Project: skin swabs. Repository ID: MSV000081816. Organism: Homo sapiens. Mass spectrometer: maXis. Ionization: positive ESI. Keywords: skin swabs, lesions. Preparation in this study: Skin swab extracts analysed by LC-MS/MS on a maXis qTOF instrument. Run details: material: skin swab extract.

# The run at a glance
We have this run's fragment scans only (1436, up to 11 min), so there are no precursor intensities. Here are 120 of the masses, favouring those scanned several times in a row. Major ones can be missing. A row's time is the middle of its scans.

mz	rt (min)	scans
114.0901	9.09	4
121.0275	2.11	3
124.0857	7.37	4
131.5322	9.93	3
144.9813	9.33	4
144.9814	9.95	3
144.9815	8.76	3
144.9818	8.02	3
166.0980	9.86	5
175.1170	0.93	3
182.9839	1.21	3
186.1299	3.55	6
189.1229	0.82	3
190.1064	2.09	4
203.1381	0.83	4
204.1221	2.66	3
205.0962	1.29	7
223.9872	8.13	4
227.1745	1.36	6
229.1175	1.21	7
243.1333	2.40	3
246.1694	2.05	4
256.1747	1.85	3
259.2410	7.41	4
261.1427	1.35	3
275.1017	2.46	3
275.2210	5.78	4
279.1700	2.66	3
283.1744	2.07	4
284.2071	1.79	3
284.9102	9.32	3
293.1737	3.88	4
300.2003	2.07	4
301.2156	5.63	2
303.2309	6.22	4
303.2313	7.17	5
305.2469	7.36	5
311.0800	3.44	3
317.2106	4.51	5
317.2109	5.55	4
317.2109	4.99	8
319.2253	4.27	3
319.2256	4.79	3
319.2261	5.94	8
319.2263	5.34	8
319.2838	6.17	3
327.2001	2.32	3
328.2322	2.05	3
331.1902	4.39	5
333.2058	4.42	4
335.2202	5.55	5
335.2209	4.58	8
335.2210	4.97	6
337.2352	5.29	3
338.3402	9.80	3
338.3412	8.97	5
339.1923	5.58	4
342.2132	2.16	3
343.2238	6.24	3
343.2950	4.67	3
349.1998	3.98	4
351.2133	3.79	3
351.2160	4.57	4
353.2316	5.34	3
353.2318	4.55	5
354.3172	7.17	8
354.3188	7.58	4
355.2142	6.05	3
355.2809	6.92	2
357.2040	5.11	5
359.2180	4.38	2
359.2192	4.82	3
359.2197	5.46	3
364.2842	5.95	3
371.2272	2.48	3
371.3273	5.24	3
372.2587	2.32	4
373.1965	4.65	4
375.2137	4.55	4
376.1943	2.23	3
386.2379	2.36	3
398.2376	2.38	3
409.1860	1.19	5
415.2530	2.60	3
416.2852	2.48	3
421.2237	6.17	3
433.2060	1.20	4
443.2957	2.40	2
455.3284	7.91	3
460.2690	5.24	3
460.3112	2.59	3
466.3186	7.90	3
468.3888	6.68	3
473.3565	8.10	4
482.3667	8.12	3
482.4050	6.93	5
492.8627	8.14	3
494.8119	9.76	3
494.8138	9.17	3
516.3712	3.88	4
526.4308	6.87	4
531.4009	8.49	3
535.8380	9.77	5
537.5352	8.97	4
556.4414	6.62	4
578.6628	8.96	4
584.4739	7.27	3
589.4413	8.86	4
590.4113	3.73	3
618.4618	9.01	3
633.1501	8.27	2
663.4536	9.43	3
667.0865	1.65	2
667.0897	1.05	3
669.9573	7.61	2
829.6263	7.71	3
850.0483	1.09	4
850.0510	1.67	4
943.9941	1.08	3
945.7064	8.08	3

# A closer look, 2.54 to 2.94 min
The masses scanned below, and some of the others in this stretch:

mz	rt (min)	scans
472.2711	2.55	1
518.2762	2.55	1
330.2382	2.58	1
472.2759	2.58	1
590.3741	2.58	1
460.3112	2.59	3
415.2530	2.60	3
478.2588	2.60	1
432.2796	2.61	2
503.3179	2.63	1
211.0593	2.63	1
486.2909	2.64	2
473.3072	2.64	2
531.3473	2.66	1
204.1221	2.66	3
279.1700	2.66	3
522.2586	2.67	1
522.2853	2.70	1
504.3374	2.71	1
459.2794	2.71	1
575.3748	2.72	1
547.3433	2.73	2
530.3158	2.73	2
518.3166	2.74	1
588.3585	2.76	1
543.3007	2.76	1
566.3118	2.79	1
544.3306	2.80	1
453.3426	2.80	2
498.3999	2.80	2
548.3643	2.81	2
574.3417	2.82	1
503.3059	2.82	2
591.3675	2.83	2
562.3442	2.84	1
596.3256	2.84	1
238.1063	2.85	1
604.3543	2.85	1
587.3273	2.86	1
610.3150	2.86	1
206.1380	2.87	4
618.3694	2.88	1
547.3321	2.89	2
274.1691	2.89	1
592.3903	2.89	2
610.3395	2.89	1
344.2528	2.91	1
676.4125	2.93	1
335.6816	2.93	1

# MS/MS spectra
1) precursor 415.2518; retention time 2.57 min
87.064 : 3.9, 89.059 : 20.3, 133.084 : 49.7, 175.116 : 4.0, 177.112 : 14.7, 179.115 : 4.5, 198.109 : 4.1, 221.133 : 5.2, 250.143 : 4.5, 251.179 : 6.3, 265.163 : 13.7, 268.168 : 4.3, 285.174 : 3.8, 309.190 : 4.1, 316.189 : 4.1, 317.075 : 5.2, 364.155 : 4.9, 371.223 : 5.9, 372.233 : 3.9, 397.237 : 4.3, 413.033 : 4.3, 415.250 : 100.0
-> Likely Nonaethylene glycol, OCCOCCOCCOCCOCCOCCOCCOCCOCCO (C18H38O10, [M+H]+).
Peaks: m/z 89.059 C4H9O2+ | m/z 133.084 C6H13O3+ | m/z 177.112 C8H17O4+ | m/z 221.133 C17H17+ | m/z 265.163 C12H25O6+ | m/z 309.190 C14H29O7+ | m/z 371.223 C16H35O9+ loss of C2H4O | m/z 415.250 C18H39O10+ precursor
Ranked candidates for C18H38O10 [M+H]+: Nonaethylene glycol, OCCOCCOCCOCCOCCOCCOCCOCCOCCO (0.79) | OCCOCCOCCOCC(COCCO)COCCOCCOCCO (0.05) | OCCOCCOCCOCCOCCOCC(O)CCC(CO)(CO)CO (0.05) | not listed (0.11)

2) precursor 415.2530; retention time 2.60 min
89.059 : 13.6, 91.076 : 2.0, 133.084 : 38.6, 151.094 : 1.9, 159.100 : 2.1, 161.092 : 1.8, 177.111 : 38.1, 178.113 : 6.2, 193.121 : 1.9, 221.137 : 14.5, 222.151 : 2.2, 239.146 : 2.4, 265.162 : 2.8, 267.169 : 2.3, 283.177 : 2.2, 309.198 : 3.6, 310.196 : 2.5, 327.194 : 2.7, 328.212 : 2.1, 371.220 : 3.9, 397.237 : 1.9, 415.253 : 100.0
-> [M+H]+ of C18H38O10. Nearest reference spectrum Nonaethylene glycol, OCCOCCOCCOCCOCCOCCOCCOCCOCCO; the fit is partial, so an isomer is as likely.
Peaks: m/z 89.059 C4H9O2+ | m/z 91.076 C4H11O2+ | m/z 133.084 C6H13O3+ | m/z 177.111 C8H17O4+ | m/z 221.137 C10H21O5+ | m/z 239.146 C10H23O6+ | m/z 265.162 C12H25O6+ | m/z 283.177 C12H27O7+ | m/z 415.253 C18H39O10+ precursor

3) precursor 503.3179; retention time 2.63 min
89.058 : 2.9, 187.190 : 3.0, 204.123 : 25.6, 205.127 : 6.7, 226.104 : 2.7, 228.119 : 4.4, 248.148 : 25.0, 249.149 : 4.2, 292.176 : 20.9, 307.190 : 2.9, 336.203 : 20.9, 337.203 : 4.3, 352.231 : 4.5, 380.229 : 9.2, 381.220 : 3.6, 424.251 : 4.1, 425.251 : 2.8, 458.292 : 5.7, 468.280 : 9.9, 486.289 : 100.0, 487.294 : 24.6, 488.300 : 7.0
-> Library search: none. No confident formula. Losses from the precursor: NH3 to 486.289.

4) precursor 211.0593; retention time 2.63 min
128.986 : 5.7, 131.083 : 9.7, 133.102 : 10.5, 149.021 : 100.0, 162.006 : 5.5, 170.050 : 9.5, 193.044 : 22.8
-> The ion is C10H11O5+. This scan alone may not settle the call. Some main peaks are unassigned, so the spectrum may be mixed.

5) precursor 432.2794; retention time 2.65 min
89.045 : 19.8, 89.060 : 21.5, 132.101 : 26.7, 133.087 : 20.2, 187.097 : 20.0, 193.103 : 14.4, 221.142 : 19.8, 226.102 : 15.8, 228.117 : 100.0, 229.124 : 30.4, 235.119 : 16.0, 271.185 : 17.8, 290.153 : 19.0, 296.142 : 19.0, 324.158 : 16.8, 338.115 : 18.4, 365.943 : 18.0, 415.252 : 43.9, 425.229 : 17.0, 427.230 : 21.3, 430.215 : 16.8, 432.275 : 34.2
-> Elutes with scan 1, and together they fit one molecule, C18H38O10, as [M+H]+ there and [M+NH4]+ here. That would make the ion C18H42NO10+.

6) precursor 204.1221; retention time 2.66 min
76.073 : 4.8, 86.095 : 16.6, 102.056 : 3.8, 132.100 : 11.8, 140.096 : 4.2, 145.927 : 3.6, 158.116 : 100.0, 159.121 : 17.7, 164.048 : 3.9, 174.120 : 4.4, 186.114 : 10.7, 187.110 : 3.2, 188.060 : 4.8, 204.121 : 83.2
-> The ion is C9H18NO4+.
Peaks: m/z 86.095 C5H12N+ | m/z 132.100 C6H14NO2+ loss of C3H4O2 | m/z 158.116 C8H16NO2+ loss of CH2O2 | m/z 186.114 C9H16NO3+ loss of H2O | m/z 204.121 C9H18NO4+ precursor

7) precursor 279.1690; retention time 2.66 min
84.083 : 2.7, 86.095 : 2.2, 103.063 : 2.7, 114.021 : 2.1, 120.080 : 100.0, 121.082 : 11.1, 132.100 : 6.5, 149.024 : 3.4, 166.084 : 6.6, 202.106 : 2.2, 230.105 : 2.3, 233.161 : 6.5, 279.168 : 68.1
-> [M+H]+ of C15H22N2O3; probably Phenylalanylisoleucine, CCC(C)C(NC(=O)C(N)Cc1ccccc1)C(=O)O or a near isomer.
Peaks: m/z 120.080 C8H10N+ | m/z 132.100 C6H14NO2+ | m/z 166.084 C9H12NO2+ | m/z 279.168 C15H23N2O3+ precursor

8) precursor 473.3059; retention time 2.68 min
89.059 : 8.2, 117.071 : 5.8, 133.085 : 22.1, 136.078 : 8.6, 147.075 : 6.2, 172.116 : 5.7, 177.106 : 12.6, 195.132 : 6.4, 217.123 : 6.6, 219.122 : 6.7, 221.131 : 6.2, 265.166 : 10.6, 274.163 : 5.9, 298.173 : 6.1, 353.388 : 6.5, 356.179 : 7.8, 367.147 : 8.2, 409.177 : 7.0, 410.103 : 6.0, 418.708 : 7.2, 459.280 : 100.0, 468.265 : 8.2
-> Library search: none. No confident formula. By mass alone: 147.075 C5H11N2O3+, 89.059 C4H9O2+.

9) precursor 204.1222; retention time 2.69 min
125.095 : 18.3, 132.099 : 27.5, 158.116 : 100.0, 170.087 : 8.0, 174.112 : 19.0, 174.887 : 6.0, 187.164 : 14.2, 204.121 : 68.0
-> The ion is C9H18NO4+.
Peaks: m/z 125.095 C8H13O+ loss of CH5NO3 | m/z 158.116 C8H16NO2+ loss of CH2O2 | m/z 174.112 C8H16NO3+ loss of CH2O | m/z 204.121 C9H18NO4+ precursor

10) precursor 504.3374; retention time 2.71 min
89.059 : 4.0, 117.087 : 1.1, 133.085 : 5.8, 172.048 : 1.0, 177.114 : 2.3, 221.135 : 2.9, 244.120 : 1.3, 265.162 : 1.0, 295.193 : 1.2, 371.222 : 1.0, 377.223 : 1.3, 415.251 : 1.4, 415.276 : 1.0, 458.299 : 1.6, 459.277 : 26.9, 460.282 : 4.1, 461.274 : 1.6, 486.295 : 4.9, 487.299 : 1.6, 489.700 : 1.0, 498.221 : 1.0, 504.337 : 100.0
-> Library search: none. No confident formula. Losses from the precursor: C2H7N to 459.277. By mass alone: 89.059 C4H9O2+.

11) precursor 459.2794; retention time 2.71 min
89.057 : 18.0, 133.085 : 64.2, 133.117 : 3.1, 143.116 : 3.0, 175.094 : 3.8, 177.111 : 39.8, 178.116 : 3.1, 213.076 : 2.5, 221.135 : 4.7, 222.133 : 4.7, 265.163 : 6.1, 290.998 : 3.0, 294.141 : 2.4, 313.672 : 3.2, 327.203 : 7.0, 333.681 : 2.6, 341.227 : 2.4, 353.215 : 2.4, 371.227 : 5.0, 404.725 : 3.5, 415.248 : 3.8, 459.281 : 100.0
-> Likely decaethylene glycol, OCCOCCOCCOCCOCCOCCOCCOCCOCCOCCO (C20H42O11, [M+H]+). This scan alone may not settle the call.
Peaks: m/z 133.085 C6H13O3+ | m/z 177.111 C8H17O4+ | m/z 265.163 C12H25O6+ | m/z 327.203 C14H31O8+ | m/z 371.227 C16H35O9+ loss of C4H8O2 | m/z 459.281 C20H43O11+ precursor
Ranked candidates for C20H42O11 [M+H]+: decaethylene glycol, OCCOCCOCCOCCOCCOCCOCCOCCOCCOCCO (0.77) | COC(COCCOCCOCCOCCOCCOCCOCCOCCO)OC (0.04) | CCOC(O)COCCOCCOCCOCCOCCOCCOCCOCCO (0.03) | not listed (0.16)

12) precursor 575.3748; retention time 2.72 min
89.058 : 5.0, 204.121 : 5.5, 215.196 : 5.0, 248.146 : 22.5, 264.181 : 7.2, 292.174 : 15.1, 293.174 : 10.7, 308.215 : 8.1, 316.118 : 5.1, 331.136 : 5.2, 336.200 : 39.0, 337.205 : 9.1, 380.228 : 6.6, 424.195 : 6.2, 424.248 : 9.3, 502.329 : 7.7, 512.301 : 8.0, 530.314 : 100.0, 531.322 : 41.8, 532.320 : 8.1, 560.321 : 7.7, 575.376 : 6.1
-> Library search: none. No confident formula. Losses from the precursor: C2H7N to 530.314. By mass alone: 89.058 C4H9O2+.

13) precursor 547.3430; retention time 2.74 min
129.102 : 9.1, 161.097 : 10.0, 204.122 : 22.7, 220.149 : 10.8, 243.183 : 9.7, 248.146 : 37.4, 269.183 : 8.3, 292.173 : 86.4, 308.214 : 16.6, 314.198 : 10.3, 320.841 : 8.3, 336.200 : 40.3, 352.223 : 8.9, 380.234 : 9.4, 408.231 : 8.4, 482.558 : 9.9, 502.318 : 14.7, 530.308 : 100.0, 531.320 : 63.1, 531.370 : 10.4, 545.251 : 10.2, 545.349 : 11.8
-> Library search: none. No confident formula. Losses from the precursor: CH3NO to 502.318.

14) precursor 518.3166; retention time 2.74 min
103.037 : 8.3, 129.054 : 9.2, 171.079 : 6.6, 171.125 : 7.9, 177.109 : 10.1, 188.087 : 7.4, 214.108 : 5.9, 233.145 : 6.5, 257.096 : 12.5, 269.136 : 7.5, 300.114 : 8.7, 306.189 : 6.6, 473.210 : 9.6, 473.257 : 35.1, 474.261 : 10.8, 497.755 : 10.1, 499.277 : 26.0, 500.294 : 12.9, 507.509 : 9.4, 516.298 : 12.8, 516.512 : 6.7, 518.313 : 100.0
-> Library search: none. No confident formula. Losses from the precursor: C2H7N to 473.257. By mass alone: 103.037 C4H7O3+.

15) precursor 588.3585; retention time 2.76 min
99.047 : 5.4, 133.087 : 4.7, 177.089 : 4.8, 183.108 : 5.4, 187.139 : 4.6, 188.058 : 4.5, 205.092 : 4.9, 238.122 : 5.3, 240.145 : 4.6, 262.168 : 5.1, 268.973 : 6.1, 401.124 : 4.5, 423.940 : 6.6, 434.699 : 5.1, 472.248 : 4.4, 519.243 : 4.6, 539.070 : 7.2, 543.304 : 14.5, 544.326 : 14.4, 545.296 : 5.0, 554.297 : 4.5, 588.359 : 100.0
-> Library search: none. No confident formula. Losses from the precursor: C2H7N to 543.304.

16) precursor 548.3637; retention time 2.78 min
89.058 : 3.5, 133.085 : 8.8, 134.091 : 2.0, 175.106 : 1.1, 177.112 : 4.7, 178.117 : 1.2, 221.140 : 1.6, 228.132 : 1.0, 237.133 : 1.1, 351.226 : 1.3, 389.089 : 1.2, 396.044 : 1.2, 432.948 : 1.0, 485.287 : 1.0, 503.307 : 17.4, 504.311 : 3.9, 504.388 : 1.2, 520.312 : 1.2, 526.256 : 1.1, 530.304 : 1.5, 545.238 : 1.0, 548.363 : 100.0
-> Likely formula C24H50O12 ([M+NH4]+, ion C24H54NO12+). This scan alone may not settle the call.
Peaks: m/z 89.058 C4H9O2+ | m/z 133.085 C6H13O3+ | m/z 177.112 C8H17O4+ | m/z 221.140 C10H21O5+ | m/z 237.133 C10H21O6+ | m/z 503.307 C22H47O12+ loss of C2H7N | m/z 548.363 C24H54NO12+ precursor
Ranked candidates for C24H50O12 [M+NH4]+: CCOCCOCCOCCOCCOCCOCCOCCOCCOCCOCCOCCO (in silico) (0.12) | not listed (0.88)

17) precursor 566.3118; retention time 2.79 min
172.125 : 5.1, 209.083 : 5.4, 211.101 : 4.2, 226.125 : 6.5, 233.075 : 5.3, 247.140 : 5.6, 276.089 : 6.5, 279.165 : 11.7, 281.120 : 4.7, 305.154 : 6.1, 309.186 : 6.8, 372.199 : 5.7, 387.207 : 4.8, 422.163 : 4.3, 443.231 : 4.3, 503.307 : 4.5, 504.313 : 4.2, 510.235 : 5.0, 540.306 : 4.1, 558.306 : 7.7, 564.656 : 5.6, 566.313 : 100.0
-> Tentative composition C24H49NNaO12+. This ion alone may not settle the call.
Peaks: m/z 276.089 C14H14NO5+ | m/z 281.120 C11H21O8+ | m/z 309.186 C21H25O2+ | m/z 372.199 C16H31NNaO7+ | m/z 422.163 C15H29NNaO11+ | m/z 443.231 C22H35O9+ | m/z 503.307 C22H47O12+ loss of C2H2NNa | m/z 504.313 C23H47NNaO9+ loss of CH2O3 | m/z 566.313 C24H49NNaO12+ precursor

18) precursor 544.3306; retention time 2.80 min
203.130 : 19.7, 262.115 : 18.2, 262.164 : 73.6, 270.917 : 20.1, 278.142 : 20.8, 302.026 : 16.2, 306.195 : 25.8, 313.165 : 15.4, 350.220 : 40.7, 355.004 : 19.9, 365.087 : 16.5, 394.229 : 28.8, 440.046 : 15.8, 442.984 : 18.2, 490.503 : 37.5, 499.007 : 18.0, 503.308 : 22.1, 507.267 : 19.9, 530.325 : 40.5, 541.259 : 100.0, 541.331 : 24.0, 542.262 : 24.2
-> The ion is C24H50NO12+. This ion alone may not settle the call.

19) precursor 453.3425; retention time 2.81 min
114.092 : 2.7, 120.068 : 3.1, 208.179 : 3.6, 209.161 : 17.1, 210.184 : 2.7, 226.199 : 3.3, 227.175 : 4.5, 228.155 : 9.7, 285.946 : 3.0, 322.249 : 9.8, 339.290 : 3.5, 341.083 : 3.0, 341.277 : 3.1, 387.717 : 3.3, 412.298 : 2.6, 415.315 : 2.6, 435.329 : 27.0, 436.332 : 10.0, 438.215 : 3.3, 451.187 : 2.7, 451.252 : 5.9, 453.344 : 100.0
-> The ion is C24H45N4O4+. This scan alone may not settle the call.
Peaks: m/z 114.092 C6H12NO+ | m/z 208.179 C12H22N3+ | m/z 209.161 C7H21N4O3+ | m/z 210.184 C13H24NO+ | m/z 227.175 C12H23N2O2+ | m/z 322.249 C18H32N3O2+ | m/z 339.290 C21H39O3+ | m/z 341.277 C19H37N2O3+ | m/z 435.329 C24H43N4O3+ loss of H2O | m/z 453.344 C24H45N4O4+ precursor

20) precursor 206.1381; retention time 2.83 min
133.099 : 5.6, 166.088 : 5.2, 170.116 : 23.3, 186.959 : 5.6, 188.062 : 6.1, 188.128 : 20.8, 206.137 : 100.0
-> Likely formula C9H19NO4 ([M+H]+, ion C9H20NO4+).
Peaks: m/z 170.116 C9H16NO2+ loss of 2 H2O | m/z 188.128 C9H18NO3+ loss of H2O | m/z 206.137 C9H20NO4+ precursor
Ranked candidates for C9H19NO4 [M+H]+: Dexpanthenol, CC(C)(CO)C(O)C(=O)NCCCO (0.37) | 2-(hydroxymethyl)-6-propylpiperidine-3,4,5-triol, CCCC1NC(CO)C(O)C(O)C1O (0.06) | CCCC(O)C1NC(CO)C(O)C1O (0.06) | not listed (0.51)

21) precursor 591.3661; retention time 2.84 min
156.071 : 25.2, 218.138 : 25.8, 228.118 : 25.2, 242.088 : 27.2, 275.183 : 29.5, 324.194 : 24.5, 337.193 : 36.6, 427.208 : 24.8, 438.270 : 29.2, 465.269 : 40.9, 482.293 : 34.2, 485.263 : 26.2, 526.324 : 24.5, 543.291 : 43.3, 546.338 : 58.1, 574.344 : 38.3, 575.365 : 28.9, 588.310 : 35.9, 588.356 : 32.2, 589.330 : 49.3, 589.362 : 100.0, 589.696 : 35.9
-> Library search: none. No confident formula. Losses from the precursor: NH3 to 574.344.

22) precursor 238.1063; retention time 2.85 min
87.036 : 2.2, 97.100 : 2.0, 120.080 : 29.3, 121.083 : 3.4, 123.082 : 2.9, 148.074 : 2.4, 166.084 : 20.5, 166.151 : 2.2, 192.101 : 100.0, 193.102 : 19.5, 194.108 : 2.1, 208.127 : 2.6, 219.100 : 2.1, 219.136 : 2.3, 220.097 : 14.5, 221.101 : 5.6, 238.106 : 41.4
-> [M+H]+ of C12H15NO4; best candidate, uncertain: N-lactoyl-phenylalanine, CC(O)C(=O)NC(Cc1ccccc1)C(=O)O. Class: Carboxylic acids and derivatives.
Peaks: m/z 120.080 C8H10N+ | m/z 166.084 C9H12NO2+ loss of C3H4O2 | m/z 192.101 C11H14NO2+ loss of CH2O2 | m/z 220.097 C12H14NO3+ loss of H2O | m/z 238.106 C12H16NO4+ precursor
Ranked candidates for C12H15NO4 [M+H]+: N-lactoyl-phenylalanine, CC(O)C(=O)NC(Cc1ccccc1)C(=O)O (0.60) | 3-hydroxypropionyl phenylalanine, O=C(CCO)NC(Cc1ccccc1)C(=O)O (0.07) | not listed (0.33)

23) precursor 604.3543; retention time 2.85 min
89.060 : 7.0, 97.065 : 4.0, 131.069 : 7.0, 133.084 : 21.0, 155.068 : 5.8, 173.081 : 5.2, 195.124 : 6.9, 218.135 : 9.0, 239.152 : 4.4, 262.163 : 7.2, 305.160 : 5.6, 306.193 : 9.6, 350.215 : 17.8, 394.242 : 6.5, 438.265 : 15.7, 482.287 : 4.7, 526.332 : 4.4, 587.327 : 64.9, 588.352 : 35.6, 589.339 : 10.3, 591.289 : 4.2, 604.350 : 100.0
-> Tentative composition C26H54NO14+. This scan alone may not settle the call.
Peaks: m/z 89.060 C4H9O2+ | m/z 97.065 C6H9O+ | m/z 131.069 C6H11O3+ | m/z 173.081 C8H13O4+ | m/z 195.124 C8H19O5+ | m/z 262.163 C12H24NO5+ | m/z 305.160 C14H25O7+ | m/z 306.193 C14H28NO6+ | m/z 350.215 C16H32NO7+ | m/z 394.242 C18H36NO8+ | m/z 438.265 C20H40NO9+ | m/z 587.327 C26H51O14+ loss of NH3 | m/z 604.350 C26H54NO14+ precursor

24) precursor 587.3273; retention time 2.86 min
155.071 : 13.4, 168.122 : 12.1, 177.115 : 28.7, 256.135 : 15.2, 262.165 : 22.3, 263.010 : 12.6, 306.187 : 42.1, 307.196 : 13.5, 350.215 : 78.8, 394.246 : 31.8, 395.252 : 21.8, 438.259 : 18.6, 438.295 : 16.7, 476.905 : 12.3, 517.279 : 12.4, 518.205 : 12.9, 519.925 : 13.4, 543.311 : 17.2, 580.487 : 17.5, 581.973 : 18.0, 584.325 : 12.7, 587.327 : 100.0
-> Tentative composition C26H51O14+. This ion alone may not settle the call.

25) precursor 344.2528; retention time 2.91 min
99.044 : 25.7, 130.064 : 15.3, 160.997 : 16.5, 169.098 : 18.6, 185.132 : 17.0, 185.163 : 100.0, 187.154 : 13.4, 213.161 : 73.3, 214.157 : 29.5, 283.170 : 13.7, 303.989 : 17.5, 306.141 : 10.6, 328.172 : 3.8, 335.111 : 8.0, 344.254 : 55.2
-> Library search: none. Ranked ion formulas (unconfirmed): C17H34N3O4+, score 0.14.

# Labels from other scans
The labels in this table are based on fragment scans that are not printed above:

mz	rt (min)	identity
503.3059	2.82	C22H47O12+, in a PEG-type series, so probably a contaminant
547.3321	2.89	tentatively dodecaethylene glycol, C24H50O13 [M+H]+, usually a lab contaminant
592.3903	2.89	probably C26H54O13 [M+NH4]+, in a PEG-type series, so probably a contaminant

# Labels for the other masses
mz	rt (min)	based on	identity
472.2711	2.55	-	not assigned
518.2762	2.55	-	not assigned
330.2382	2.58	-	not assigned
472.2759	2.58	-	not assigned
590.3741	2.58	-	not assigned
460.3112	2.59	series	probably a PEG-type polymer or detergent, one of a series with steps of C2H4O
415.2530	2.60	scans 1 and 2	likely Nonaethylene glycol, C18H38O10 [M+H]+, usually a lab contaminant
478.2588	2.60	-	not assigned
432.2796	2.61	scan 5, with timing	probably [M+NH4]+ of the molecule that gives 415.2530 (likely Nonaethylene glycol), usually a lab contaminant
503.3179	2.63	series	probably a PEG-type polymer or detergent, one of a series with steps of C2H4O
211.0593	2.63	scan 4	probably C10H11O5+ (the spectrum may be mixed)
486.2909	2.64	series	probably a PEG-type polymer or detergent, one of a series with steps of C2H4O
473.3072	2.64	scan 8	not assigned
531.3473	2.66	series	probably a PEG-type polymer or detergent, one of a series with steps of C2H4O
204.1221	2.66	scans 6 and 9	C9H18NO4+
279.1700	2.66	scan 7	likely Phenylalanylisoleucine or an isomer, C15H22N2O3 [M+H]+
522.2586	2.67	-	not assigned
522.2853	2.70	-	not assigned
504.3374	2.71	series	probably a PEG-type polymer or detergent, one of a series with steps of C2H4O
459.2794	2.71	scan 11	likely decaethylene glycol, C20H42O11 [M+H]+, usually a lab contaminant
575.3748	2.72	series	probably a PEG-type polymer or detergent, one of a series with steps of C2H4O
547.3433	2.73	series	probably a PEG-type polymer or detergent, one of a series with steps of C2H4O
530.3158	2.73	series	probably a PEG-type polymer or detergent, one of a series with steps of C2H4O
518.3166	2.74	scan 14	not assigned
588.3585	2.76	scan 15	not assigned
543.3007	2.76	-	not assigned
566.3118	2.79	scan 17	tentatively C24H49NNaO12+
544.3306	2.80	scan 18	probably C24H50NO12+
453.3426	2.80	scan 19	probably C24H45N4O4+
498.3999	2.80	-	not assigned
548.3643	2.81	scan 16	probably C24H50O12 [M+NH4]+, in a PEG-type series, so probably a contaminant
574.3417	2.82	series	probably a PEG-type polymer or detergent, one of a series with steps of C2H4O
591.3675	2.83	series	probably a PEG-type polymer or detergent, one of a series with steps of C2H4O
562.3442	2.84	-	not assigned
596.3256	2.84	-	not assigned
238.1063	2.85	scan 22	tentatively N-lactoyl-phenylalanine, C12H15NO4 [M+H]+
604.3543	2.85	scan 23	tentatively C26H54NO14+
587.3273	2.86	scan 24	tentatively C26H51O14+
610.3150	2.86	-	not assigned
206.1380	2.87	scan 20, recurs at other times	probably C9H19NO4 [M+H]+ (perhaps background, or a peak's tail)
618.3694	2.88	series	probably a PEG-type polymer or detergent, one of a series with steps of C2H4O
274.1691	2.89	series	probably a PEG-type polymer or detergent, one of a series with steps of C2H4O
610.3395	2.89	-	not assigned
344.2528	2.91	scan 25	not assigned
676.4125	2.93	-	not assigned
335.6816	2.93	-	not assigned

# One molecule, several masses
- At 2.60 min, 2 masses probably come from one molecule, likely Nonaethylene glycol (C18H38O10), usually a lab contaminant: 415.2530 [M+H]+ and 432.2796 [M+NH4]+.